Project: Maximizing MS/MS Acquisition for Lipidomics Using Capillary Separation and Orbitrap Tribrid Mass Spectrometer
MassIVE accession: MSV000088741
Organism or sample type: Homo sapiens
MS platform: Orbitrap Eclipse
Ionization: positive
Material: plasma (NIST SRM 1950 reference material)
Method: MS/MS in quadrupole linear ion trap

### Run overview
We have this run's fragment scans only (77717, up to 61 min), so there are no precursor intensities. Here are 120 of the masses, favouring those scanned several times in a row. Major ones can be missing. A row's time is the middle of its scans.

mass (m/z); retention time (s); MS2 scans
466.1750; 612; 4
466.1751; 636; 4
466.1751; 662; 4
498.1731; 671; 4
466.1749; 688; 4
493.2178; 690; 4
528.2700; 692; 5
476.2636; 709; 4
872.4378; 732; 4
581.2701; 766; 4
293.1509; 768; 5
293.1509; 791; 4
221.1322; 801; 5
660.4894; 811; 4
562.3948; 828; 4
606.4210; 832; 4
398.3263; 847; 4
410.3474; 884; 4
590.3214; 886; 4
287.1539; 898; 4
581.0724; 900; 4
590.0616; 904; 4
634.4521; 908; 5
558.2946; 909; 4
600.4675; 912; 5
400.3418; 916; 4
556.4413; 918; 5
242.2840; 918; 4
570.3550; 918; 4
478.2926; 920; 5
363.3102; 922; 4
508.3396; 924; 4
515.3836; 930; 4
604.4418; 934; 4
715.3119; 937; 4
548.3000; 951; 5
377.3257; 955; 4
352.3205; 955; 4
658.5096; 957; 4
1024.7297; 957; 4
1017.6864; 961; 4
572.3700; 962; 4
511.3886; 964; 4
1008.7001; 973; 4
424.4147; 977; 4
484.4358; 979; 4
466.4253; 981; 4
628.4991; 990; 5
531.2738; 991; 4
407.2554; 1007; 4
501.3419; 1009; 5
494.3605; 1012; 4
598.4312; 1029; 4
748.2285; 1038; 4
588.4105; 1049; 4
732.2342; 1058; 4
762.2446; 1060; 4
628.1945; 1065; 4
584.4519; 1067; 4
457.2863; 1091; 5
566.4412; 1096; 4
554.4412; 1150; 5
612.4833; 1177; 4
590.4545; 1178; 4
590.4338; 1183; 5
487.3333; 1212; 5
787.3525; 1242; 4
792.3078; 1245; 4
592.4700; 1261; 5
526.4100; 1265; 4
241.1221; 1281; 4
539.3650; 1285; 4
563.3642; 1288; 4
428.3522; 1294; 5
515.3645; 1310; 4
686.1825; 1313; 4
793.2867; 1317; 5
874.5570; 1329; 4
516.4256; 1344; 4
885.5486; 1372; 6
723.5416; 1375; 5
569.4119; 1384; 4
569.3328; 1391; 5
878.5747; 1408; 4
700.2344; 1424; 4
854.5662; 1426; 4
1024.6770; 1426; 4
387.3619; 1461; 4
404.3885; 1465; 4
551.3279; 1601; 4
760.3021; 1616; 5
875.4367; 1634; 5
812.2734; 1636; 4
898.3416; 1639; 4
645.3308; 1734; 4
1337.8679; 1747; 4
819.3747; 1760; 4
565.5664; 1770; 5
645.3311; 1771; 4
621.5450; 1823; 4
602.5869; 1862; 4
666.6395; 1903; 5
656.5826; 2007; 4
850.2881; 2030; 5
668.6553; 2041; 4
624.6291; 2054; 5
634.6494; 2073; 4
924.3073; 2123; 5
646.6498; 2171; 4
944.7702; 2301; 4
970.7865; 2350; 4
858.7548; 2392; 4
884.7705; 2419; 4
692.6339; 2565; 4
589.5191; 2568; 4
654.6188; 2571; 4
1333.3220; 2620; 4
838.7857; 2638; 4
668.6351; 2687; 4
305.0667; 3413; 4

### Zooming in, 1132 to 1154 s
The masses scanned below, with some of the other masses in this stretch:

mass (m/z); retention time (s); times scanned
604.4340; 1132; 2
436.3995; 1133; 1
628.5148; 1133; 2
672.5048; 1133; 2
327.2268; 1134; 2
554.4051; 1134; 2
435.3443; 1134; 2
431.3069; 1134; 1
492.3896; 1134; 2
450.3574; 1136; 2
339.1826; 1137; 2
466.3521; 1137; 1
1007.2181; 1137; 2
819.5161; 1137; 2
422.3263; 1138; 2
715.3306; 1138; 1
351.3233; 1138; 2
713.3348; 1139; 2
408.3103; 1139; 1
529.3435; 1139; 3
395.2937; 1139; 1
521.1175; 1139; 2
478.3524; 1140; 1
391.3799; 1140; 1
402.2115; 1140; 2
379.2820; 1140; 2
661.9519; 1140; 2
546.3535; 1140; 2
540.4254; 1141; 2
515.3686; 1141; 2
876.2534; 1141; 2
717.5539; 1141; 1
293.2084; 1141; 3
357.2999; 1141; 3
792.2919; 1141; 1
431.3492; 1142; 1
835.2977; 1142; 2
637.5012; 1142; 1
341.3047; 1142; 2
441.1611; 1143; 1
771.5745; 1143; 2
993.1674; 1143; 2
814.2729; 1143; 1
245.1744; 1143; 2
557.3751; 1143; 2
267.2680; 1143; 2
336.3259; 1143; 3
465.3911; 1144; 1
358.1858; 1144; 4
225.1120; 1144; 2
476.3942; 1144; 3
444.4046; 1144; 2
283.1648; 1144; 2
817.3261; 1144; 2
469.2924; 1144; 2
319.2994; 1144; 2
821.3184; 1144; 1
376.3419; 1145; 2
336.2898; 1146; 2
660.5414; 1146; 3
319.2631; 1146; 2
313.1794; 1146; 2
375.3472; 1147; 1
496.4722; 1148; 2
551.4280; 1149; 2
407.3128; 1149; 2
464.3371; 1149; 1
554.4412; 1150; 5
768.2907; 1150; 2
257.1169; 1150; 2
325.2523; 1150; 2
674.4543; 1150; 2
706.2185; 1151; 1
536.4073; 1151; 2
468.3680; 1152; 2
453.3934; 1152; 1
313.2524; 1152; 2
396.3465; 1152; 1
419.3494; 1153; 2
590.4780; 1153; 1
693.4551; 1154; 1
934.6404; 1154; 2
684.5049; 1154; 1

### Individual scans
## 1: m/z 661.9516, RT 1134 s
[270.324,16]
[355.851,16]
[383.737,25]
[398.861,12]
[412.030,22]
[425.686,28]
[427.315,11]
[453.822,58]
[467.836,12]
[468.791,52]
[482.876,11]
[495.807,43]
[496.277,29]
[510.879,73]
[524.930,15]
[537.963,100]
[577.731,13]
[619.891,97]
Reads as inorganic or metal-containing ion. (p = 0.65)

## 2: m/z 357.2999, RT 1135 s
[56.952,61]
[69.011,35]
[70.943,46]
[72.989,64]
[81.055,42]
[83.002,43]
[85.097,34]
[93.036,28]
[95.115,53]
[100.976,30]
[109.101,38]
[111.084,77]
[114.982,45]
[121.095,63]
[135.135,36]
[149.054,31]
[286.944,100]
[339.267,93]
Ion formula probably C21H41O4+. Much of the strong signal is not assigned to this ion.

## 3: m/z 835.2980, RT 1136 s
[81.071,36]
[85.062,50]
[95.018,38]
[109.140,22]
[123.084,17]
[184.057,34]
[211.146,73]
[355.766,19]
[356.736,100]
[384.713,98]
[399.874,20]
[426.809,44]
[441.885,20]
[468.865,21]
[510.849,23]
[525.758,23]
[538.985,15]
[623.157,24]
No formula scored well. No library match.

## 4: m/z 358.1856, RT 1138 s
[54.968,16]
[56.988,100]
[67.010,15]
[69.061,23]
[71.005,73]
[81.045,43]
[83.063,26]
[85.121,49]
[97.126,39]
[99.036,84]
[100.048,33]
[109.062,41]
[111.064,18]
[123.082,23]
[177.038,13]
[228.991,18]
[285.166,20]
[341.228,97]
No formula scored well. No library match.

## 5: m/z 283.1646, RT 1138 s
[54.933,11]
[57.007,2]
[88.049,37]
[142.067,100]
Ion formula probably C14H23N2O4+. This scan alone may not settle the call. Much of the strong signal is not assigned to this ion.

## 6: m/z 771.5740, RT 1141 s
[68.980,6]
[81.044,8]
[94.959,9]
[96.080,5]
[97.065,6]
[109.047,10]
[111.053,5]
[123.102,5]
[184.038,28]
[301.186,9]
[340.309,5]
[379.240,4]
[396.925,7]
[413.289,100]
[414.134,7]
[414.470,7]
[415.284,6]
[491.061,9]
No formula scored well. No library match.

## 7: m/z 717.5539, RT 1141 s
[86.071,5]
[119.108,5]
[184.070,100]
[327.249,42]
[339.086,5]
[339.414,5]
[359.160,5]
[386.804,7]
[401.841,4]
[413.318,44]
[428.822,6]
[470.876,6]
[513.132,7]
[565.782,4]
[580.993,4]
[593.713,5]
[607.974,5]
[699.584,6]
Ion formula probably C39H78N2O7P+.

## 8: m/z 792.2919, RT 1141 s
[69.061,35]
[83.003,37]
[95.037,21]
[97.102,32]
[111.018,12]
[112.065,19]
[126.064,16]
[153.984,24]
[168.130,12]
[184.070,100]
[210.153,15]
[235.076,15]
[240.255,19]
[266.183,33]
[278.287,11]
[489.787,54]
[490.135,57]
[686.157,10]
No formula scored well. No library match.

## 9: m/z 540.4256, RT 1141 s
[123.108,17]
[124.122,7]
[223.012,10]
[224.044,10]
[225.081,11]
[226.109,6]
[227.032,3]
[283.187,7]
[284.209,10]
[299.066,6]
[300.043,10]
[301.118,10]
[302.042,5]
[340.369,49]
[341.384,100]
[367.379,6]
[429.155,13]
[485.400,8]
Ion formula C31H58NO6+; adduct and structure open. This scan alone may not settle the call.

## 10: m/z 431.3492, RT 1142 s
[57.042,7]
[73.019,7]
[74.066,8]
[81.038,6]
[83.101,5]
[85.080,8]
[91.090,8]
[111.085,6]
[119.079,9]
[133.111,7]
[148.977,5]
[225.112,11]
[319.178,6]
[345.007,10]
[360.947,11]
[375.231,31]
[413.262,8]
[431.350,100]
No formula scored well. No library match.

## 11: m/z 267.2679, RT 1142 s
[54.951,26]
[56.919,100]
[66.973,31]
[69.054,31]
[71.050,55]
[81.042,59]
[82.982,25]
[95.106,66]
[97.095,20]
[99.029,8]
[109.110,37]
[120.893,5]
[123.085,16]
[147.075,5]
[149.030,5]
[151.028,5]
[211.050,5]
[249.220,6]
Ion formula C18H35O+; adduct and structure open. This scan alone may not settle the call. Much of the strong signal is not assigned to this ion.

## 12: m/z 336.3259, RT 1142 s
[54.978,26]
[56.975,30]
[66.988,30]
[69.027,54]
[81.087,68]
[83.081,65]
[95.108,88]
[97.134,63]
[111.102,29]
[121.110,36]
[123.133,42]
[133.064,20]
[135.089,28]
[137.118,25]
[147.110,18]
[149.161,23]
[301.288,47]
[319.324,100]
Ion formula probably C22H42NO+. Much of the strong signal is not assigned to this ion.

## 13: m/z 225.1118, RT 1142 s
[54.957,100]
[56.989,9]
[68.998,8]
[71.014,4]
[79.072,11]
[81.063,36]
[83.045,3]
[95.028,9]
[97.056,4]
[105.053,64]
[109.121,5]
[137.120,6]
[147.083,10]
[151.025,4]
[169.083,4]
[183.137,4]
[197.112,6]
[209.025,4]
Ion formula C12H17O4+; adduct and structure open. This scan alone may not settle the call.

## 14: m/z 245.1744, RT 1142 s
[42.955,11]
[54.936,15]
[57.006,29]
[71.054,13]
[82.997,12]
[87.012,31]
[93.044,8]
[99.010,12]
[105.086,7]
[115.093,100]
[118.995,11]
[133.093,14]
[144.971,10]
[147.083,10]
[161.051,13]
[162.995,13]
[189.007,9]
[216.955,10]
No formula scored well. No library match.

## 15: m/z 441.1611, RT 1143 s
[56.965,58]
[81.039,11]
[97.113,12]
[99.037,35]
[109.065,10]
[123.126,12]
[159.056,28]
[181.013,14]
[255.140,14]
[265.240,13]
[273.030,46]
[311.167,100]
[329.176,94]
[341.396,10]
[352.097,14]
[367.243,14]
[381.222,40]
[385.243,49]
No formula scored well. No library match.

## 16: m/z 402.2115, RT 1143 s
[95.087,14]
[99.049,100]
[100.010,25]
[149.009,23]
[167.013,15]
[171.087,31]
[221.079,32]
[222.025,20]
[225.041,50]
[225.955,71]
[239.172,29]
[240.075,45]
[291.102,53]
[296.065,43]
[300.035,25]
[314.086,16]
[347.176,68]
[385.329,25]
Reads as siloxane background ion. This scan alone may not settle the call. (p = 0.93)

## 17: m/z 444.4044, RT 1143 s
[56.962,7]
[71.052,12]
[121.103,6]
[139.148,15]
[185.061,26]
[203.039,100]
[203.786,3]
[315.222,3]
Ion formula probably C26H54NO4+. Much of the strong signal is not assigned to this ion.

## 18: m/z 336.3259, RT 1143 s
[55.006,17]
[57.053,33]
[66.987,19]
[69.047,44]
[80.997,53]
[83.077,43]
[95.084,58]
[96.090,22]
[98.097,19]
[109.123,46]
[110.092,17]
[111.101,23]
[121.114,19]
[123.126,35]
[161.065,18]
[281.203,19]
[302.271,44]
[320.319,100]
Ion formula C22H42NO+; adduct and structure open. This scan alone may not settle the call. Much of the strong signal is not assigned to this ion.

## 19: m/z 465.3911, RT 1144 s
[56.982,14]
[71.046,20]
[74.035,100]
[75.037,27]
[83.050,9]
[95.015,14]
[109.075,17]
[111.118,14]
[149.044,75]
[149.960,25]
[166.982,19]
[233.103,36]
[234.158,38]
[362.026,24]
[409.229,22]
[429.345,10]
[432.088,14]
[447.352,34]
No formula scored well. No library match.

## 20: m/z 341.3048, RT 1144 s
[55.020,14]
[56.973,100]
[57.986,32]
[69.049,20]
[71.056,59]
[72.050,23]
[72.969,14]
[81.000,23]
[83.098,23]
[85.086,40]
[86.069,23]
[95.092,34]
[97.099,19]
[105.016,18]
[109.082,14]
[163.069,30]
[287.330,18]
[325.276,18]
Ion formula C21H41O3+; adduct and structure open. This scan alone may not settle the call. Much of the strong signal is not assigned to this ion.

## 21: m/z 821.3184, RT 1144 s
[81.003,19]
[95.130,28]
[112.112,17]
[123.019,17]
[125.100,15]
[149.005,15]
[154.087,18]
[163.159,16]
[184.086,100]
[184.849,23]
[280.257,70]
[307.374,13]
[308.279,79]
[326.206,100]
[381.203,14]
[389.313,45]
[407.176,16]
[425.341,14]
No formula scored well. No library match.

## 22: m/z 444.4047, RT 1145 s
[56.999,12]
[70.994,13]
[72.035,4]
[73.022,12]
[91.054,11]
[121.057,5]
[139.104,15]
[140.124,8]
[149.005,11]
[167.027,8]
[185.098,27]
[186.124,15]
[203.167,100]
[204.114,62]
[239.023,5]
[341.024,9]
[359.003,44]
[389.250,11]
Ion formula probably C26H54NO4+.

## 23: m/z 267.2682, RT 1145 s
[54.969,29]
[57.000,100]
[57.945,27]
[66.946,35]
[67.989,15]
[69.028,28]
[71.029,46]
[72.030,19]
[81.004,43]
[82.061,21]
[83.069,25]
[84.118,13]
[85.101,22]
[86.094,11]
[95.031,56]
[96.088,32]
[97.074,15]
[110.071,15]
Ion formula C18H35O+; adduct and structure open. This scan alone may not settle the call. Much of the strong signal is not assigned to this ion.

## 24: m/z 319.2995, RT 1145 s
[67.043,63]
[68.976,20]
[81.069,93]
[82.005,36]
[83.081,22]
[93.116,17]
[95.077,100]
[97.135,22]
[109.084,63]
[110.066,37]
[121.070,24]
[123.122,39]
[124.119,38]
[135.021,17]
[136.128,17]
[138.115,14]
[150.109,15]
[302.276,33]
Ion formula C22H39O+; adduct and structure open. This scan alone may not settle the call. Much of the strong signal is not assigned to this ion.

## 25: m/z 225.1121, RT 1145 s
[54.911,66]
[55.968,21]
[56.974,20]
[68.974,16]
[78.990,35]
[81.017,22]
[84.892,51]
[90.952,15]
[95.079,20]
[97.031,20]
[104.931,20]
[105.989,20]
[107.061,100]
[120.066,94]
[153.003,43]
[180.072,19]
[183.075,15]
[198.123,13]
Ion formula C12H17O4+; adduct and structure open. This scan alone may not settle the call. Much of the strong signal is not assigned to this ion.

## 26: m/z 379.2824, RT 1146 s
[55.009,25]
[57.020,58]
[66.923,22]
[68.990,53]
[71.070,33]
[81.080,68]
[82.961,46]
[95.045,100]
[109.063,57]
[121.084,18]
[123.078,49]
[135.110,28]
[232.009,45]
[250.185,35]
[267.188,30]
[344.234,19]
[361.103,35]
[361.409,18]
Ion formula probably C21H40NaO4+. This ion alone may not settle the call.

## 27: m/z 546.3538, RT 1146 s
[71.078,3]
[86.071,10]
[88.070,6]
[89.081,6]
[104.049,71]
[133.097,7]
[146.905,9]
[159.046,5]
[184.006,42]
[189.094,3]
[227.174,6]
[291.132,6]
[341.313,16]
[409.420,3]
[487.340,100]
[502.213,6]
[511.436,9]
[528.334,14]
Tentatively the lipid LPC 18:0 (C26H54NO7P, [M+Na]+). This scan alone may not settle the call. (p = 0.51).
Peak assignments: 291.132 C11H25NaO5P+; 104.049 C7H6N+

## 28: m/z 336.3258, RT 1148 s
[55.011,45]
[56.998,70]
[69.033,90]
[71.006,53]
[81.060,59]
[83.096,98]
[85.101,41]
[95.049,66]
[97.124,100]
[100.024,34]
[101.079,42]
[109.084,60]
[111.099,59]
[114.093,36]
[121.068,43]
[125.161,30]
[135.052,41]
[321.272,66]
Ion formula C22H42NO+; adduct and structure open. This scan alone may not settle the call. Much of the strong signal is not assigned to this ion.

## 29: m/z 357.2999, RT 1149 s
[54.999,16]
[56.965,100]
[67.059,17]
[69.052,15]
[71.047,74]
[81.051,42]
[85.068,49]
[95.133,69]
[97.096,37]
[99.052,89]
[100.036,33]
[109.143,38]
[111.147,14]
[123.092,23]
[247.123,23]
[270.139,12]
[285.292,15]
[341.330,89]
Ion formula probably C21H41O4+. Much of the strong signal is not assigned to this ion.

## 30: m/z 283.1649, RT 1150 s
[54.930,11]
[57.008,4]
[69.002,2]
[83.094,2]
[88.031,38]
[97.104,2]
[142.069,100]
Ion formula probably C14H23N2O4+. This scan alone may not settle the call. Much of the strong signal is not assigned to this ion.

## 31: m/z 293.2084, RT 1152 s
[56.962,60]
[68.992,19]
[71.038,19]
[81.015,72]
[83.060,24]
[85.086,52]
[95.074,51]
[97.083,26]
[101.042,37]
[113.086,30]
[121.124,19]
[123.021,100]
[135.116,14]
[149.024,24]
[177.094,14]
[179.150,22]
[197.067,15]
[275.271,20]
No formula scored well. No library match.

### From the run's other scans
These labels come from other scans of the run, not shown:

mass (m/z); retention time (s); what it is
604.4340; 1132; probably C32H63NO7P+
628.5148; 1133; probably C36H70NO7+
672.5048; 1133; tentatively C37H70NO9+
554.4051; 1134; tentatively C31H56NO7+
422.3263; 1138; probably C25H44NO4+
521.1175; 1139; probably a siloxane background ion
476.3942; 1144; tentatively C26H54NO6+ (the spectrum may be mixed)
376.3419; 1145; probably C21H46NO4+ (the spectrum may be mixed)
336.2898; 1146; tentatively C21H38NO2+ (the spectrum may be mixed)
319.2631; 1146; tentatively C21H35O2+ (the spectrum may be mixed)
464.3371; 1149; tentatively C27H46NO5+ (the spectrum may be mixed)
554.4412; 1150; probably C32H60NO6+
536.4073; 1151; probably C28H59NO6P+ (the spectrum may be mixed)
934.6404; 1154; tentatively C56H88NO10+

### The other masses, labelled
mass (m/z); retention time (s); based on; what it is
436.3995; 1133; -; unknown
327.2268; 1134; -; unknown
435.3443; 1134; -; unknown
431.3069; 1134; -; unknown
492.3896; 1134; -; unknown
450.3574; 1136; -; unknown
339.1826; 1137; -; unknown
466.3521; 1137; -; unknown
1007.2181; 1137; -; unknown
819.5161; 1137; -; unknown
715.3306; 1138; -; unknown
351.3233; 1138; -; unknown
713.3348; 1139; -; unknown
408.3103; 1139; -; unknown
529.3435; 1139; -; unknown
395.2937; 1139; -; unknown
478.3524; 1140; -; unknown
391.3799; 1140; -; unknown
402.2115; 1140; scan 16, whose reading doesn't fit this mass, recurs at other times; unknown (perhaps background, or a peak's tail)
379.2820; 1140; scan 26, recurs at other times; tentatively C21H40NaO4+ (perhaps background, or a peak's tail)
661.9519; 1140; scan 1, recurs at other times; probably an inorganic or metal-containing ion (perhaps background, or a peak's tail)
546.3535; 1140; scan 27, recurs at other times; tentatively LPC 18:0, C26H54NO7P [M+Na]+ (perhaps background, or a peak's tail)
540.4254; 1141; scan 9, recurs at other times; probably C31H58NO6+ (perhaps background, or a peak's tail)
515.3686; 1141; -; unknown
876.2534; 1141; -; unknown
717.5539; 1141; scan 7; tentatively C39H78N2O7P+
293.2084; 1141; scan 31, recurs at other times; unknown (perhaps background, or a peak's tail)
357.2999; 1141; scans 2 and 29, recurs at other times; tentatively C21H41O4+ (the spectrum may be mixed) (perhaps background, or a peak's tail)
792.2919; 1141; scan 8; unknown
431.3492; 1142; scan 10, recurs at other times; unknown (perhaps background, or a peak's tail)
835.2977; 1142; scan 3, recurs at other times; unknown (perhaps background, or a peak's tail)
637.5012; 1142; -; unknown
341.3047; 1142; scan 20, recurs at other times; probably C21H41O3+ (the spectrum may be mixed) (perhaps background, or a peak's tail)
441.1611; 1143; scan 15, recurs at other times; unknown (perhaps background, or a peak's tail)
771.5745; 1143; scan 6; unknown
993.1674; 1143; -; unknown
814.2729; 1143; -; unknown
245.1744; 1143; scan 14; unknown
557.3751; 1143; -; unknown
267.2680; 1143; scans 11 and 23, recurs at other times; probably C18H35O+ (the spectrum may be mixed) (perhaps background, or a peak's tail)
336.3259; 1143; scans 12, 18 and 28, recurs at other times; tentatively C22H42NO+ (the spectrum may be mixed) (perhaps background, or a peak's tail)
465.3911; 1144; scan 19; unknown
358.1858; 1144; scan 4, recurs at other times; unknown (perhaps background, or a peak's tail)
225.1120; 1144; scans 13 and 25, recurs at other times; probably C12H17O4+ (perhaps background, or a peak's tail)
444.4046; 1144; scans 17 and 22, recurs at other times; tentatively C26H54NO4+ (the spectrum may be mixed) (perhaps background, or a peak's tail)
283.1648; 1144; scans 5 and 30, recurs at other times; tentatively C14H23N2O4+ (the spectrum may be mixed) (perhaps background, or a peak's tail)
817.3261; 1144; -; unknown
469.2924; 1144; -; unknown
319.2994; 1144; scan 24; probably C22H39O+ (the spectrum may be mixed)
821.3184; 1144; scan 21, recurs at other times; unknown (perhaps background, or a peak's tail)
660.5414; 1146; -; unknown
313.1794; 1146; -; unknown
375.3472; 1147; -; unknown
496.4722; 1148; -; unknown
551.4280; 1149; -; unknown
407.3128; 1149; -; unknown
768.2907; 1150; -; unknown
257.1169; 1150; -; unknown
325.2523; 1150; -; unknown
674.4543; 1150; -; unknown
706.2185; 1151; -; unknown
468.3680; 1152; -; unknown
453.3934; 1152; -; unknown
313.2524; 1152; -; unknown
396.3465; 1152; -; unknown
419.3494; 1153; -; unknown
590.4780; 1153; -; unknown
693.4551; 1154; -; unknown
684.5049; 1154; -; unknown